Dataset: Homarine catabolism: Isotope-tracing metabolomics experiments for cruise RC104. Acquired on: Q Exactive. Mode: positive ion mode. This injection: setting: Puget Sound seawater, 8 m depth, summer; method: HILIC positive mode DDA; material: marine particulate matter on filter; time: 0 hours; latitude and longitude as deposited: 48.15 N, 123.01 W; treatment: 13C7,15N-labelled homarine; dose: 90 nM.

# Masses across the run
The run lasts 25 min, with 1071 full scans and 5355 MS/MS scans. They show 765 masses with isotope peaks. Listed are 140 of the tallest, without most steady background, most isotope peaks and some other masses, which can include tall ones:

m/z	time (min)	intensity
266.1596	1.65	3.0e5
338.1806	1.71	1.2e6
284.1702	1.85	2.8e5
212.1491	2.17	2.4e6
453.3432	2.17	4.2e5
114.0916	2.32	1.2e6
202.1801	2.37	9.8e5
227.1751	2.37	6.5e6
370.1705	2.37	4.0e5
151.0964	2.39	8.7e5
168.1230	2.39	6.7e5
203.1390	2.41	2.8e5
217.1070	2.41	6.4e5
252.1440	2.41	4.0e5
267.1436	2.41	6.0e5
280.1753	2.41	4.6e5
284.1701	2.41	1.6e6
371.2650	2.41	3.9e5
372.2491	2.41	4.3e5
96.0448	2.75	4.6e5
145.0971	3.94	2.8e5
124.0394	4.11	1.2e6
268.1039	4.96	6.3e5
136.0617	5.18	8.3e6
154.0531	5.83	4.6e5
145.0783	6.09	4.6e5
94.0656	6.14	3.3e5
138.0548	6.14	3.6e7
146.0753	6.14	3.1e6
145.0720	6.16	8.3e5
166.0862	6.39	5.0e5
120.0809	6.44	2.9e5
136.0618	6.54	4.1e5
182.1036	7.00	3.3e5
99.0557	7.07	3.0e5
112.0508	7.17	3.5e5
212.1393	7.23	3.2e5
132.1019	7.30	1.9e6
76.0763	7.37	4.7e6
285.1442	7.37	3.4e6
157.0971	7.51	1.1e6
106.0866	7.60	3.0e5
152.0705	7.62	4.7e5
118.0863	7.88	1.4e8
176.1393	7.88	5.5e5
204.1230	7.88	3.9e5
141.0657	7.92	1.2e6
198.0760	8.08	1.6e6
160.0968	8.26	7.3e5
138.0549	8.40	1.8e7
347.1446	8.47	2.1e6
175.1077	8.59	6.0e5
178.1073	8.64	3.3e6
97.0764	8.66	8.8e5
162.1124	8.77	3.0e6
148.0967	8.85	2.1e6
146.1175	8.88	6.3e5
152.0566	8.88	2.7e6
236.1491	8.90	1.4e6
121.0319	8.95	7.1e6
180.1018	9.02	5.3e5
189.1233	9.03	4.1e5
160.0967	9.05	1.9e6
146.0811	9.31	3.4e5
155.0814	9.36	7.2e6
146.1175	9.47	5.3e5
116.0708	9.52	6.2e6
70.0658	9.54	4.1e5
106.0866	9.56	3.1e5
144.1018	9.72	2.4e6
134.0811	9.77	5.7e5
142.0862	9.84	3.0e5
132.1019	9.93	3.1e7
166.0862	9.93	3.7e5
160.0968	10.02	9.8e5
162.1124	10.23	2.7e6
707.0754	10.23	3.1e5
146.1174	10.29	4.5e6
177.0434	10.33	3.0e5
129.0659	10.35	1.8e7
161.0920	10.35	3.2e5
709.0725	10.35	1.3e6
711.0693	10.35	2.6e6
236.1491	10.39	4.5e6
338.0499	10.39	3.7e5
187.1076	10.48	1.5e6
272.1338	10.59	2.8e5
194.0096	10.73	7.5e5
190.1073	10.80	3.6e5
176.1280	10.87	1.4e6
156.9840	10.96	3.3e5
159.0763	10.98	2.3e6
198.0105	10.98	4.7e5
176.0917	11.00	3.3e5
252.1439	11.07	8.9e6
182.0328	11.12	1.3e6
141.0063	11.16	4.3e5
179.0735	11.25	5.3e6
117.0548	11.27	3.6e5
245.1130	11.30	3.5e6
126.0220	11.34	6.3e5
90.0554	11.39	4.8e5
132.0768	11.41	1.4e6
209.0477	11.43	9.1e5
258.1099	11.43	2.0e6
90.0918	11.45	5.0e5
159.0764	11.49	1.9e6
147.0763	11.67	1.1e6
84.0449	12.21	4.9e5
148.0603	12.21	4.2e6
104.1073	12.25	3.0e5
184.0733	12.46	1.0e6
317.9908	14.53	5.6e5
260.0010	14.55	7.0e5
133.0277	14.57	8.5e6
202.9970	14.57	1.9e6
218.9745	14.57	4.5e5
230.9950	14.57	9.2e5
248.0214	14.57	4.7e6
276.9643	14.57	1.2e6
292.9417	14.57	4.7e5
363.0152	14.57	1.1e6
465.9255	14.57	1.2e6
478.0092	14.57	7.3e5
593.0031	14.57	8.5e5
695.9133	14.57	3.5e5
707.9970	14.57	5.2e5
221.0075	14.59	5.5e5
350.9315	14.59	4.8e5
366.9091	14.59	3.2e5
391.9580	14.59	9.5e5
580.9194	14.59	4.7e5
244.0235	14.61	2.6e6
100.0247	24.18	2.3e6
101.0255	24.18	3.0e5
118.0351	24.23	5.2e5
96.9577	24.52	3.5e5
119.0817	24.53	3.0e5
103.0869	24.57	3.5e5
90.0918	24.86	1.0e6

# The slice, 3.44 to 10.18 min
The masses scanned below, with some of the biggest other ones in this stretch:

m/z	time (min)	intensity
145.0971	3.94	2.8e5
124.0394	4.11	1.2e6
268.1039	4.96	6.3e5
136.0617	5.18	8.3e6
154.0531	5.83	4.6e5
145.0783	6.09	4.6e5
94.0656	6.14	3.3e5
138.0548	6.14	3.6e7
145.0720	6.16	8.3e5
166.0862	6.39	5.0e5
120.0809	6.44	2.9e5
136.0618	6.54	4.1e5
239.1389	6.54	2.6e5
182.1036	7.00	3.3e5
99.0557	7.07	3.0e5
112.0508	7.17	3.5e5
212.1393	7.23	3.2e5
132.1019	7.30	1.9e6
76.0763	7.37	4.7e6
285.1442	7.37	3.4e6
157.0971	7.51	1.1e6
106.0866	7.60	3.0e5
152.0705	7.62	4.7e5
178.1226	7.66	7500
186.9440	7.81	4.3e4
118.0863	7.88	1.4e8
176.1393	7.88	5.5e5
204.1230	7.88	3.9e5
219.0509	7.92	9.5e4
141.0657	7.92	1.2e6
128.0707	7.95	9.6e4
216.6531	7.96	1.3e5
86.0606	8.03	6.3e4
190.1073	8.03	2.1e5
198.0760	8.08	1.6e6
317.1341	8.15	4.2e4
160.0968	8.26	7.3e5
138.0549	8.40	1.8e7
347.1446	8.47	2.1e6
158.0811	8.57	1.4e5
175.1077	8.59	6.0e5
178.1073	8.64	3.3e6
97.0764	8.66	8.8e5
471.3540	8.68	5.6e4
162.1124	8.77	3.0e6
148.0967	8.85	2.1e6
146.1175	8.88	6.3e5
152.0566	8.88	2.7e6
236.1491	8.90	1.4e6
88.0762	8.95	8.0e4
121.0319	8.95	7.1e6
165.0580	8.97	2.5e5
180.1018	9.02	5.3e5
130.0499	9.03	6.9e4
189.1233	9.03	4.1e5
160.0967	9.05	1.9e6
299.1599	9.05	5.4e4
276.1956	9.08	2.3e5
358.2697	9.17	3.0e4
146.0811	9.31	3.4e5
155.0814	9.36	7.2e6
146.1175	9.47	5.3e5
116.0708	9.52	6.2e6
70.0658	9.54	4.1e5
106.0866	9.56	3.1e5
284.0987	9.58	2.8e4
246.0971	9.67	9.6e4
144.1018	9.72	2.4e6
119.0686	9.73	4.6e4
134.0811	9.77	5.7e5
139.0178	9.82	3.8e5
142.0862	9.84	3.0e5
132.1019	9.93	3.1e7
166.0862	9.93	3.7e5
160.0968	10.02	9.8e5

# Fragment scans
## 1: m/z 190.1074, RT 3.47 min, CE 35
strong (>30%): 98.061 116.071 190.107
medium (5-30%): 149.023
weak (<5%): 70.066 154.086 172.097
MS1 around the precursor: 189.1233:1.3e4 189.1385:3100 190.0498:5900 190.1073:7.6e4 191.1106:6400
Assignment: Ion formula C8H16NO4+; adduct and structure open. (p = 1.00). Likely class: Carboxylic acids and derivatives.
Annotated peaks:
  m/z 70.066 C4H8N+
  m/z 98.061 C5H8NO+ (loss of C3H8O3)
  m/z 116.071 C5H10NO2+ (loss of C3H6O2)
  m/z 190.107 C8H16NO4+ (precursor)

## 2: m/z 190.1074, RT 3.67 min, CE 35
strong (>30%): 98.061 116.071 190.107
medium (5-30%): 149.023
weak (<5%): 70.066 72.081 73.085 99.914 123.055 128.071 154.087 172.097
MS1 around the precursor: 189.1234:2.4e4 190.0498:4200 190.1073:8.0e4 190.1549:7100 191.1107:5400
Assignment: Ion formula C8H16NO4+; adduct and structure open. (p = 1.00). Likely class: Carboxylic acids and derivatives.
Annotated peaks:
  m/z 70.066 C4H8N+
  m/z 98.061 C5H8NO+ (loss of C3H8O3)
  m/z 116.071 C5H10NO2+ (loss of C3H6O2)
  m/z 190.107 C8H16NO4+ (precursor)

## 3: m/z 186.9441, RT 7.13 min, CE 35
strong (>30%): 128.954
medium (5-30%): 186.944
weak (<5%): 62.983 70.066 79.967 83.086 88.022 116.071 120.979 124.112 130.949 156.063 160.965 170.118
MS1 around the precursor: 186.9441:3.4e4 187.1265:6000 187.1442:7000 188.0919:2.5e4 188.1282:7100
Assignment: Likely inorganic or metal-containing ion. (p = 0.80)

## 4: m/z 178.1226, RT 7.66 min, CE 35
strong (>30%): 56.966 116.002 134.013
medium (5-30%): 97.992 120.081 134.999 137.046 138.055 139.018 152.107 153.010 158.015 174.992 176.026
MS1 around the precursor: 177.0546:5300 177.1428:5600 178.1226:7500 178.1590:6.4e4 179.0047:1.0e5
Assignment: Tentative composition C11H16NO+. The call may need more than this one scan. Some main peaks are unassigned, so the spectrum may be mixed. The spectrum may be mixed.

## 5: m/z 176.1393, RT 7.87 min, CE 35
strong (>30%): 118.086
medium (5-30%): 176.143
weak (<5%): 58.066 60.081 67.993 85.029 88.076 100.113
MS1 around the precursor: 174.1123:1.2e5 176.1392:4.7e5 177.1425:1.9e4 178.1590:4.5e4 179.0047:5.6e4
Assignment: Tentative composition C7H18N3O2+. (p = 0.70).
Chance of each structure for C7H17N3O2 [M+H]+:
  3-[bis(2-hydroxyethyl)amino]propanimidamide, N=C(N)CCN(CCO)CCO (18%)
  none of these (82%)
Annotated peaks:
  m/z 118.086 C5H12NO2+ (loss of C2H6N2)

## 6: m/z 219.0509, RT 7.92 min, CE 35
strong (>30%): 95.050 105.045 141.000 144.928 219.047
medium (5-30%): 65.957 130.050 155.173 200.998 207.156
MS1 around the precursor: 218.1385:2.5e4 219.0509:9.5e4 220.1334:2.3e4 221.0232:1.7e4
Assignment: Small ions: 105.045 C6H5N2+. No confident formula. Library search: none.

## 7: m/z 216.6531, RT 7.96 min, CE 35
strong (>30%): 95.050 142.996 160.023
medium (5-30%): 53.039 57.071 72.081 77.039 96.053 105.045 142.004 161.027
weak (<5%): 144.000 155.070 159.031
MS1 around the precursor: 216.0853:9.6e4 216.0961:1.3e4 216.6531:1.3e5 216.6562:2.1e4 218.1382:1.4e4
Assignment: No confident formula. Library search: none.

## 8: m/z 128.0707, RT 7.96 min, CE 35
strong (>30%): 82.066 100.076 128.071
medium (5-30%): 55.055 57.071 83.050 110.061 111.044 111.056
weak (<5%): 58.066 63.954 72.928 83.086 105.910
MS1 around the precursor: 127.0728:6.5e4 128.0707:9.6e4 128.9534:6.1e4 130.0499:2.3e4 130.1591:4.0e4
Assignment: Ion formula C6H10NO2+; adduct and structure open. (p = 0.98).
Annotated peaks:
  m/z 55.055 C4H7+ (loss of C2H3NO2)
  m/z 57.071 C4H9+ (loss of C2HNO2)
  m/z 58.066 C3H8N+ (loss of C3H2O2)
  m/z 82.066 C5H8N+ (loss of CH2O2)
  m/z 83.050 C5H7O+ (loss of CH3NO)
  m/z 100.076 C5H10NO+ (loss of CO)
  m/z 110.061 C6H8NO+ (loss of H2O)
  m/z 111.044 C6H7O2+ (loss of NH3)
  m/z 128.071 C6H10NO2+ (precursor)

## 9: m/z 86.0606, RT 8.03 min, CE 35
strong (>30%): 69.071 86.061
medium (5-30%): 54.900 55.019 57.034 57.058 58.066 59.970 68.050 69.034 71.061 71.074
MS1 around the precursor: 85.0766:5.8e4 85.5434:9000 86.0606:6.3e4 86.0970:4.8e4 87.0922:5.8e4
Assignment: Precursor loses H2O to 68.050, CO to 58.066, CH5N to 55.019. Small ions: 69.034 C4H5O+, 68.050 C4H6N+. No confident formula. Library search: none.

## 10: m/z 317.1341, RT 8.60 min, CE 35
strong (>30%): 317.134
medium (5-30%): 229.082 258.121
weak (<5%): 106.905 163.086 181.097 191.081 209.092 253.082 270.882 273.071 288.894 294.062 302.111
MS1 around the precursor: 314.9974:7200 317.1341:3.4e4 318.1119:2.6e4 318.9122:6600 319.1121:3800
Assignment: Ion C13H21N2O7+, likely [M+H]+ of C13H20N2O7; structure open. (p = 0.93). Likely class: Carboxylic acids and derivatives.
Chance of each structure for C13H20N2O7 [M+H]+:
  COC1=C(NCC(=O)O)CC(O)(CO)CC1=NC=C(O)CO (in silico) (13%)
  COC1=C(NC(C)C(=O)O)CC(O)(CO)CC1=NCC(=O)O (in silico) (4%)
  COC1=C(NC(CO)C(=O)O)CC(CO)CC1=NCC(=O)O (3%)
  none of these (80%)
Annotated peaks:
  m/z 163.086 C9H11N2O+
  m/z 191.081 C10H11N2O2+
  m/z 209.092 C10H13N2O3+
  m/z 229.082 C9H13N2O5+ (loss of C4H8O2)
  m/z 253.082 C11H13N2O5+
  m/z 258.121 C11H18N2O5+•
  m/z 317.134 C13H21N2O7+ (precursor)

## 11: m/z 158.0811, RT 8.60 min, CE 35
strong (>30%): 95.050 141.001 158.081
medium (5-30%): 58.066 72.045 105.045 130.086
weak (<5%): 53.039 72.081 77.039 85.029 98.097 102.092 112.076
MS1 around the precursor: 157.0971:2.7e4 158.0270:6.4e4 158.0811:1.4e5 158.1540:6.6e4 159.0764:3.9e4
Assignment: Ion formula C7H12NO3+; adduct and structure open. (p = 0.93).
Annotated peaks:
  m/z 58.066 C3H8N+
  m/z 72.045 C3H6NO+ (loss of C4H6O2)
  m/z 72.081 C4H10N+ (loss of C3H2O3)
  m/z 77.039 C6H5+
  m/z 95.050 C6H7O+ (loss of CH5NO2)
  m/z 130.086 C6H12NO2+ (loss of CO)
  m/z 158.081 C7H12NO3+ (precursor)

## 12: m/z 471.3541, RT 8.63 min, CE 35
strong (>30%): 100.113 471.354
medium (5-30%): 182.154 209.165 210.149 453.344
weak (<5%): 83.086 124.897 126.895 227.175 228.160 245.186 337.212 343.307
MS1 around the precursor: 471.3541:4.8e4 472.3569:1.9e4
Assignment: [M+H]+ of C24H46N4O5; a weak lead is NCCCCCCNC(=O)CCCCC(=O)NCCCCCCNC(=O)CCCCC(=O)O or something close to it. (p = 0.52).
Chance of each structure for C24H46N4O5 [M+H]+:
  NCCCCCCNC(=O)CCCCC(=O)NCCCCCCNC(=O)CCCCC(=O)O (40%)
  none of these (60%)
Annotated peaks:
  m/z 83.086 C6H11+
  m/z 100.113 C6H14N+
  m/z 182.154 C11H20NO+
  m/z 209.165 C12H21N2O+
  m/z 210.149 C12H20NO2+
  m/z 227.175 C12H23N2O2+
  m/z 228.160 C12H22NO3+
  m/z 245.186 C12H25N2O3+
  m/z 343.307 C18H39N4O2+
  m/z 453.344 C24H45N4O4+ (loss of H2O)
  m/z 471.354 C24H47N4O5+ (precursor)

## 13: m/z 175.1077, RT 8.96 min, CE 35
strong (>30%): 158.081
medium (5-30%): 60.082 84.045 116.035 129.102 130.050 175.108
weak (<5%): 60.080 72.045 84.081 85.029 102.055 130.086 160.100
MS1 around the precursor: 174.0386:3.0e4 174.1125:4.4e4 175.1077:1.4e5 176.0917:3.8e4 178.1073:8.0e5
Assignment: Level 2: Theanine | C7H14N2O3 | [M+H]+ | O=C(O)C(N)CCC(=O)NCC Could also be N-Alpha-Acetyl-Ornithine (CC(=O)NC(CCCN)C(=O)O). Compound class: Organic acids and derivatives > Carboxylic acids and derivatives.
Annotated peaks:
  m/z 84.045 C4H6NO+ (loss of C3H9NO2)
  m/z 102.055 C4H8NO2+ (loss of C3H7NO)
  m/z 129.102 C6H13N2O+ (loss of CH2O2)
  m/z 130.050 C5H8NO3+ (loss of C2H7N)
  m/z 130.086 C6H12NO2+ (loss of CH3NO)
  m/z 158.081 C7H12NO3+ (loss of NH3)
  m/z 175.108 C7H15N2O3+ (precursor)

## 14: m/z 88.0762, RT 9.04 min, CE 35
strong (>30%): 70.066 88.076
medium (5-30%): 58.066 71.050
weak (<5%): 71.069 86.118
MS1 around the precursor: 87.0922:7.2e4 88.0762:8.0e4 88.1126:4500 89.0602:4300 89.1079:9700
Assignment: Ion formula C4H10NO+; adduct and structure open. (p = 0.91).
Chance of each structure for C4H9NO [M+H]+:
  3-methylazetidin-2-ol, CC1CNC1O (5%)
  3-aminobut-3-en-2-ol, C=C(N)C(C)O (5%)
  2-(1-Aziridinyl)ethanol, OCCN1CC1 (5%)
  2-aminobut-3-en-2-ol, C=CC(C)(N)O (4%)
  none of these (81%)
Annotated peaks:
  m/z 58.066 C3H8N+ (loss of CH2O)
  m/z 70.066 C4H8N+ (loss of H2O)
  m/z 71.050 C4H7O+ (loss of NH3)
  m/z 88.076 C4H10NO+ (precursor)

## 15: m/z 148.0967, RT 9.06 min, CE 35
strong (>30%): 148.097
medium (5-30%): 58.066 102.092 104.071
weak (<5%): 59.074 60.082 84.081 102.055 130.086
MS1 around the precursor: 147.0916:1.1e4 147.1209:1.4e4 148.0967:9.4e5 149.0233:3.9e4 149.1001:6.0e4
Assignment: Ion formula C6H14NO3+; adduct and structure open. (p = 1.00). Likely class: Carboxylic acids and derivatives.
Annotated peaks:
  m/z 58.066 C3H8N+ (loss of C3H6O3)
  m/z 84.081 C5H10N+ (loss of CH2O2 + H2O)
  m/z 102.055 C4H8NO2+ (loss of C2H6O)
  m/z 102.092 C5H12NO+ (loss of CH2O2)
  m/z 104.071 C4H10NO2+ (loss of C2H4O)
  m/z 148.097 C6H14NO3+ (precursor)

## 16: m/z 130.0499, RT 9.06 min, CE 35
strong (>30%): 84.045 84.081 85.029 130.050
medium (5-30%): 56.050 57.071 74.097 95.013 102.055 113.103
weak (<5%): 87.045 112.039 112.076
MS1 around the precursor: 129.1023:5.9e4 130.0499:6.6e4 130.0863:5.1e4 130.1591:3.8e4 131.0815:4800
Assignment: Ion formula C5H8NO3+; adduct and structure open. The spectrum may be mixed.

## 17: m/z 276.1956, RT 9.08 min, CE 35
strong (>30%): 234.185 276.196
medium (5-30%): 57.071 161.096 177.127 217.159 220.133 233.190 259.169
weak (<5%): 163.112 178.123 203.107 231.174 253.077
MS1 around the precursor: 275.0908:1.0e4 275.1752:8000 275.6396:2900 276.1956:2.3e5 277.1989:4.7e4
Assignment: Ion formula C17H26NO2+; adduct and structure open. (p = 0.93).
Chance of each structure for C17H25NO2 [M+H]+:
  CC(C)(C)c1cc(C2CC(=O)N2)cc(C(C)(C)C)c1O (in silico) (10%)
  3-(3,5-ditert-butyl-2-hydroxyphenyl)prop-2-enamide, CC(C)(C)c1cc(C=CC(N)=O)c(O)c(C(C)(C)C)c1 (3%)
  none of these (87%)
Annotated peaks:
  m/z 57.071 C4H9+
  m/z 161.096 C11H13O+
  m/z 177.127 C12H17O+ (loss of C5H9NO)
  m/z 203.107 C13H15O2+ (loss of C4H11N)
  m/z 217.159 C15H21O+ (loss of C2H5NO)
  m/z 220.133 C13H18NO2+ (loss of C4H8)
  m/z 233.190 C16H25O+ (loss of HNCO)
  m/z 234.185 C15H24NO+ (loss of C2H2O)
  m/z 276.196 C17H26NO2+ (precursor)

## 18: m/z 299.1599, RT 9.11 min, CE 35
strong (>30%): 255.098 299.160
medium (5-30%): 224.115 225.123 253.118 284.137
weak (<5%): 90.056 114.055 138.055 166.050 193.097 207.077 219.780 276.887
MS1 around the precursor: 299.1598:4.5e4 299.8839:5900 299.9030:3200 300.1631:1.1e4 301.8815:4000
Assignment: Ion C14H23N2O5+, likely [M+H]+ of C14H22N2O5; structure open. (p = 0.95). Likely class: Carboxylic acids and derivatives.
Annotated peaks:
  m/z 138.055 C7H8NO2+
  m/z 166.050 C8H8NO3+
  m/z 193.097 C10H13N2O2+
  m/z 224.115 C11H16N2O3+•
  m/z 225.123 C11H17N2O3+ (loss of C3H6O2)
  m/z 253.118 C12H17N2O4+ (loss of C2H6O)
  m/z 255.098 C11H15N2O5+ (loss of C3H8)
  m/z 299.160 C14H23N2O5+ (precursor)

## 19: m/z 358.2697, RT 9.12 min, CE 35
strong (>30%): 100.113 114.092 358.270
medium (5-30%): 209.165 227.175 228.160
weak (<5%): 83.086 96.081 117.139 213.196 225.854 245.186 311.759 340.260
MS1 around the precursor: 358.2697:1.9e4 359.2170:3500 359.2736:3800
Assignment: Ion C18H36N3O4+, likely [M+H]+ of C18H35N3O4; structure open. (p = 0.95). Likely class: Fatty Acyls.
Chance of each structure for C18H35N3O4 [M+H]+:
  6-[6-(6-aminohexanoylamino)hexanoylamino]hexanoic acid, NCCCCCC(=O)NCCCCCC(=O)NCCCCCC(=O)O (6%)
  NCCCCCCNC(=O)CCCCC(=O)NCCCCCC(=O)O (in silico) (5%)
  none of these (89%)
Annotated peaks:
  m/z 83.086 C6H11+
  m/z 96.081 C6H10N+
  m/z 100.113 C6H14N+
  m/z 114.092 C6H12NO+
  m/z 117.139 C6H17N2+
  m/z 209.165 C12H21N2O+
  m/z 213.196 C12H25N2O+
  m/z 227.175 C12H23N2O2+
  m/z 228.160 C12H22NO3+
  m/z 245.186 C12H25N2O3+
  m/z 340.260 C18H34N3O3+ (loss of H2O)
  m/z 358.270 C18H36N3O4+ (precursor)

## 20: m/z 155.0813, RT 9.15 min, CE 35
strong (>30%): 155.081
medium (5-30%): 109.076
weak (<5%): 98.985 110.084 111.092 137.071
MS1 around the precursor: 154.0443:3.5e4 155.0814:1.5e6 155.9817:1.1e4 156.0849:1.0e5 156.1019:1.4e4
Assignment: Ion C7H11N2O2+, likely [M+H]+ of C7H10N2O2; structure open. (p = 0.89).
Annotated peaks:
  m/z 109.076 C6H9N2+ (loss of CH2O2)
  m/z 111.092 C6H11N2+ (loss of CO2)
  m/z 137.071 C7H9N2O+ (loss of H2O)
  m/z 155.081 C7H11N2O2+ (precursor)

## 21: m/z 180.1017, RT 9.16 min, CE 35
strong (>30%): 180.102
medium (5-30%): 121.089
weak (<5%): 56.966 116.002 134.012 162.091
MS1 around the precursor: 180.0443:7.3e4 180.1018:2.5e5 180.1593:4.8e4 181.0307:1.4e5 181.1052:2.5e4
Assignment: Ion formula C10H14NO2+; adduct and structure open. (p = 0.99).
Chance of each structure for C10H13NO2 [M+H]+:
  Sulcatin, Cc1cc[n+](C)cc1CCC(=O)[O-] (13%)
  3-(2,6-dimethyl-4-pyridinyl)propanoic acid, Cc1cc(CCC(=O)O)cc(C)n1 (5%)
  none of these (82%)
Annotated peaks:
  m/z 121.089 C8H11N+•
  m/z 162.091 C10H12NO+ (loss of H2O)
  m/z 180.102 C10H14NO2+ (precursor)

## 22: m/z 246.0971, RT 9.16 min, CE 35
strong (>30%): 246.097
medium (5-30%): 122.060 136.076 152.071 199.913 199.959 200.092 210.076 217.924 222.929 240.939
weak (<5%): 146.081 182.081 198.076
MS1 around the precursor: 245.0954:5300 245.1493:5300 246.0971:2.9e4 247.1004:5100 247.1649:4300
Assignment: Ion C10H16NO6+, likely [M+H]+ of C10H15NO6; structure open. (p = 0.94). Likely class: Carboxylic acids and derivatives.
Chance of each structure for C10H15NO6 [M+H]+:
  Mycosporine glycine, COC1=C(NCC(=O)O)CC(O)(CO)CC1=O (30%)
  none of these (70%)
Annotated peaks:
  m/z 122.060 C7H8NO+
  m/z 136.076 C8H10NO+
  m/z 146.081 C6H12NO3+
  m/z 152.071 C8H10NO2+ (loss of C2H6O4)
  m/z 182.081 C9H12NO3+ (loss of CH2O2 + H2O)
  m/z 198.076 C9H12NO4+ (loss of CH4O2)
  m/z 200.092 C9H14NO4+ (loss of CH2O2)
  m/z 210.076 C10H12NO4+ (loss of 2 H2O)
  m/z 246.097 C10H16NO6+ (precursor)

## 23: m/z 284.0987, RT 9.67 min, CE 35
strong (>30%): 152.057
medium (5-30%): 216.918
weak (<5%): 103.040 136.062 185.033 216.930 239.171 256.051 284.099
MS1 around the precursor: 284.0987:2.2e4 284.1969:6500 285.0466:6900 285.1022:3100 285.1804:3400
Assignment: Ion C10H14N5O5+, likely [M+H]+ of C10H13N5O5; structure open. (p = 0.74).
Chance of each structure for C10H13N5O5 [M+H]+:
  Guanosine, Nc1nc2c(ncn2C2OC(CO)C(O)C2O)c(=O)[nH]1 (38%)
  Crotonoside, Nc1nc(O)nc2c1ncn2C1OC(CO)C(O)C1O (6%)
  [O-][NH2+]c1ncnc2c1ncn2C1OC(CO)C(O)C1O (5%)
  none of these (51%)
Annotated peaks:
  m/z 152.057 C5H6N5O+
  m/z 284.099 C10H14N5O5+ (precursor)

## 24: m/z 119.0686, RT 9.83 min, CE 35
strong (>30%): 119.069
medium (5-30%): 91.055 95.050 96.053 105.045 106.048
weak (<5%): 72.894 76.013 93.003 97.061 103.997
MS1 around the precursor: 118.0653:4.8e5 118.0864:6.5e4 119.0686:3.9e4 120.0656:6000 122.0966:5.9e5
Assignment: Tentative composition C8H8N+. The selected precursor is its M+1 isotope peak.

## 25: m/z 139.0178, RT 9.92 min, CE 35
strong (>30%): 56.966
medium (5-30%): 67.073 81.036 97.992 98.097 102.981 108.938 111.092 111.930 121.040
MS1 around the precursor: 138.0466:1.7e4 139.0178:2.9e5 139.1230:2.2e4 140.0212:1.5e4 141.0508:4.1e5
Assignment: Reads as calcium adduct ion (CaC4H7N2O+). A better scan would help confirm this. (p = 0.90)

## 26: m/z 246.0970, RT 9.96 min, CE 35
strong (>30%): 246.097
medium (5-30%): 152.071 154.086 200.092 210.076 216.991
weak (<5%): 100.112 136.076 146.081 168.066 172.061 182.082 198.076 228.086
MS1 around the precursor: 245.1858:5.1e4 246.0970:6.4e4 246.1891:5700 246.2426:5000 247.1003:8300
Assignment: Tentatively Mycosporine glycine, COC1=C(NCC(=O)O)CC(O)(CO)CC1=O (C10H15NO6, [M+H]+). (p = 0.51). Likely class: Carboxylic acids and derivatives.
Chance of each structure for C10H15NO6 [M+H]+:
  Mycosporine glycine, COC1=C(NCC(=O)O)CC(O)(CO)CC1=O (51%)
  none of these (49%)
Annotated peaks:
  m/z 100.112 C6H14N+
  m/z 136.076 C8H10NO+
  m/z 146.081 C6H12NO3+
  m/z 152.071 C8H10NO2+ (loss of C2H6O4)
  m/z 154.086 C8H12NO2+ (loss of C2H4O4)
  m/z 168.066 C8H10NO3+ (loss of C2H6O3)
  m/z 172.061 C7H10NO4+ (loss of C3H6O2)
  m/z 182.082 C9H12NO3+ (loss of CH2O2 + H2O)
  m/z 198.076 C9H12NO4+ (loss of CH4O2)
  m/z 200.092 C9H14NO4+ (loss of CH2O2)
  m/z 210.076 C10H12NO4+ (loss of 2 H2O)
  m/z 246.097 C10H16NO6+ (precursor)

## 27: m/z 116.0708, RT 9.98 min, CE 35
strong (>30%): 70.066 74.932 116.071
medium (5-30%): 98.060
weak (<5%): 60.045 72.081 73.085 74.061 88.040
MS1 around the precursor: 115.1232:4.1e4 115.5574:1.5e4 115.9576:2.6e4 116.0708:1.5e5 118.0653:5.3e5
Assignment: Ion C5H10NO2+, likely [M+H]+ of C5H9NO2; structure open. (p = 0.83).
Chance of each structure for C5H9NO2 [M+H]+:
  2-(prop-1-enylamino)acetic acid, CC=CNCC(=O)O (11%)
  Proline, O=C(O)C1CCCN1 (8%)
  Allylglycine, C=CCC(N)C(=O)O (5%)
  4-methylazetidine-2-carboxylic acid, CC1CC(C(=O)O)N1 (4%)
  none of these (72%)
Annotated peaks:
  m/z 70.066 C4H8N+ (loss of CH2O2)
  m/z 74.061 C3H8NO+ (loss of C2H2O)
  m/z 98.060 C5H8NO+ (loss of H2O)
  m/z 116.071 C5H10NO2+ (precursor)

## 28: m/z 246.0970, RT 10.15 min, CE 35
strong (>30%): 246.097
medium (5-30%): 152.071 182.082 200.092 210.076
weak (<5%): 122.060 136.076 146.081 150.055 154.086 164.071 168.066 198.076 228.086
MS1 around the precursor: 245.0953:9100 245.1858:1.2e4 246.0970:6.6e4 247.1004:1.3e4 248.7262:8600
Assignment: Tentatively Mycosporine glycine, COC1=C(NCC(=O)O)CC(O)(CO)CC1=O (C10H15NO6, [M+H]+). (p = 0.53). Likely class: Carboxylic acids and derivatives.
Chance of each structure for C10H15NO6 [M+H]+:
  Mycosporine glycine, COC1=C(NCC(=O)O)CC(O)(CO)CC1=O (53%)
  none of these (47%)
Annotated peaks:
  m/z 122.060 C7H8NO+
  m/z 136.076 C8H10NO+
  m/z 146.081 C6H12NO3+
  m/z 150.055 C8H8NO2+
  m/z 152.071 C8H10NO2+ (loss of C2H6O4)
  m/z 154.086 C8H12NO2+ (loss of C2H4O4)
  m/z 164.071 C9H10NO2+
  m/z 168.066 C8H10NO3+ (loss of C2H6O3)
  m/z 182.082 C9H12NO3+ (loss of CH2O2 + H2O)
  m/z 198.076 C9H12NO4+ (loss of CH4O2)
  m/z 200.092 C9H14NO4+ (loss of CH2O2)
  m/z 210.076 C10H12NO4+ (loss of 2 H2O)
  m/z 228.086 C10H14NO5+ (loss of H2O)
  m/z 246.097 C10H16NO6+ (precursor)

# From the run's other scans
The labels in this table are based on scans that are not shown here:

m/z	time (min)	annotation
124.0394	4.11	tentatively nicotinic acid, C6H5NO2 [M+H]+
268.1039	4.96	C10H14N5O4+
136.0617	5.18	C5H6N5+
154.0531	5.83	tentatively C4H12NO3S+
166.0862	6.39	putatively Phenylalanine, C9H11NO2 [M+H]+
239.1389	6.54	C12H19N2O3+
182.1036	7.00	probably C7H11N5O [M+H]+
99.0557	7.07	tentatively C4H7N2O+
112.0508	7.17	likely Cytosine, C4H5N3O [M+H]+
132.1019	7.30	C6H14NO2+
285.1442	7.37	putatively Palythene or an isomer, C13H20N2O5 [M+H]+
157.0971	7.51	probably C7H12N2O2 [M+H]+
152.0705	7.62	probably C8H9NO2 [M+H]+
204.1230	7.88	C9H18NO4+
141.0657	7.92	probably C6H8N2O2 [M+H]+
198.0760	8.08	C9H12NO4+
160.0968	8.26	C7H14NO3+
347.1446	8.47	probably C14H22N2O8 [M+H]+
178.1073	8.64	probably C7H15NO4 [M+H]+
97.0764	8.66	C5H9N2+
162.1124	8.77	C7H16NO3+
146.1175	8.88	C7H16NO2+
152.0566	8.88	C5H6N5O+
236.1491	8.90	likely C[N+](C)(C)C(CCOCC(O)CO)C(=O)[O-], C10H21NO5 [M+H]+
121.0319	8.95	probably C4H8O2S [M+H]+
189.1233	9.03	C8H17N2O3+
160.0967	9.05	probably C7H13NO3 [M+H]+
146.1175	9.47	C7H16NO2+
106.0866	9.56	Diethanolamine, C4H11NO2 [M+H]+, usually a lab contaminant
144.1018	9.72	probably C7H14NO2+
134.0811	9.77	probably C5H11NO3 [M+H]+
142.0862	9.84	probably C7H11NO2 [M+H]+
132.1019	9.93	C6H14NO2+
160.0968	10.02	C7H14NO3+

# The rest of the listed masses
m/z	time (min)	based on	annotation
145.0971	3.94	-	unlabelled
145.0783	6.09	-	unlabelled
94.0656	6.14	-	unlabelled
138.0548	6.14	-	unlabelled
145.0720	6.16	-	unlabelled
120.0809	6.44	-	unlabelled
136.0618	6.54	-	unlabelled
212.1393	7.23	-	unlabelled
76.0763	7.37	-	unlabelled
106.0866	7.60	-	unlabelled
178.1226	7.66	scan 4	tentatively C11H16NO+ (the spectrum may be mixed)
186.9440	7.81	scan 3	probably an inorganic or metal-containing ion
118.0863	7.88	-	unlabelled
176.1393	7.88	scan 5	tentatively C7H18N3O2+
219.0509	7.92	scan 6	unlabelled
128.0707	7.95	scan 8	C6H10NO2+
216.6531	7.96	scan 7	unlabelled
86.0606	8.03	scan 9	unlabelled
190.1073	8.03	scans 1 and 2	C8H16NO4+
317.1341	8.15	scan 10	probably C13H20N2O7 [M+H]+
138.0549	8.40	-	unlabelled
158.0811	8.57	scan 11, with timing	probably [M+H-NH3]+ of the molecule that gives 175.1077 (putatively Theanine or an isomer)
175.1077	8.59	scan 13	putatively Theanine or an isomer, C7H14N2O3 [M+H]+
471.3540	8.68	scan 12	tentatively NCCCCCCNC(=O)CCCCC(=O)NCCCCCCNC(=O)CCCCC(=O)O or an isomer, C24H46N4O5 [M+H]+, usually a lab contaminant
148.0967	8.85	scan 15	C6H14NO3+
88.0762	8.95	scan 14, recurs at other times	C4H10NO+ (perhaps background, or a peak's tail)
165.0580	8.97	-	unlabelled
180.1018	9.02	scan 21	C10H14NO2+
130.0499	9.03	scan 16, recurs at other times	probably C5H8NO3+ (the spectrum may be mixed) (perhaps background, or a peak's tail)
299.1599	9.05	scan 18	probably C14H22N2O5 [M+H]+
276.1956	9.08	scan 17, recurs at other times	C17H26NO2+ (perhaps background, or a peak's tail)
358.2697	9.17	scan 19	probably C18H35N3O4 [M+H]+
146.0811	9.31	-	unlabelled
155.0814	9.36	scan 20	probably C7H10N2O2 [M+H]+
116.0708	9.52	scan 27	probably C5H9NO2 [M+H]+
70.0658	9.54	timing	probably [M+H-2H2O]+ of the molecule that gives 106.0866 (Diethanolamine), usually a lab contaminant
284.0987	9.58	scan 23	probably C10H13N5O5 [M+H]+
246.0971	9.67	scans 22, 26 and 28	tentatively Mycosporine glycine, C10H15NO6 [M+H]+
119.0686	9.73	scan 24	perhaps an isotope peak of C8H8N+
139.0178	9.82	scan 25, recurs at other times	probably a calcium adduct ion (perhaps background, or a peak's tail)
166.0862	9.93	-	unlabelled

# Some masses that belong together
- At 8.59 min, 2 masses probably come from one molecule, putatively Theanine or an isomer (C7H14N2O3): 175.1077 [M+H]+ and 158.0811 [M+H-NH3]+.
- At 9.56 min, 2 masses probably come from one molecule, Diethanolamine (C4H11NO2), usually a lab contaminant: 106.0866 [M+H]+ and 70.0658 [M+H-2H2O]+.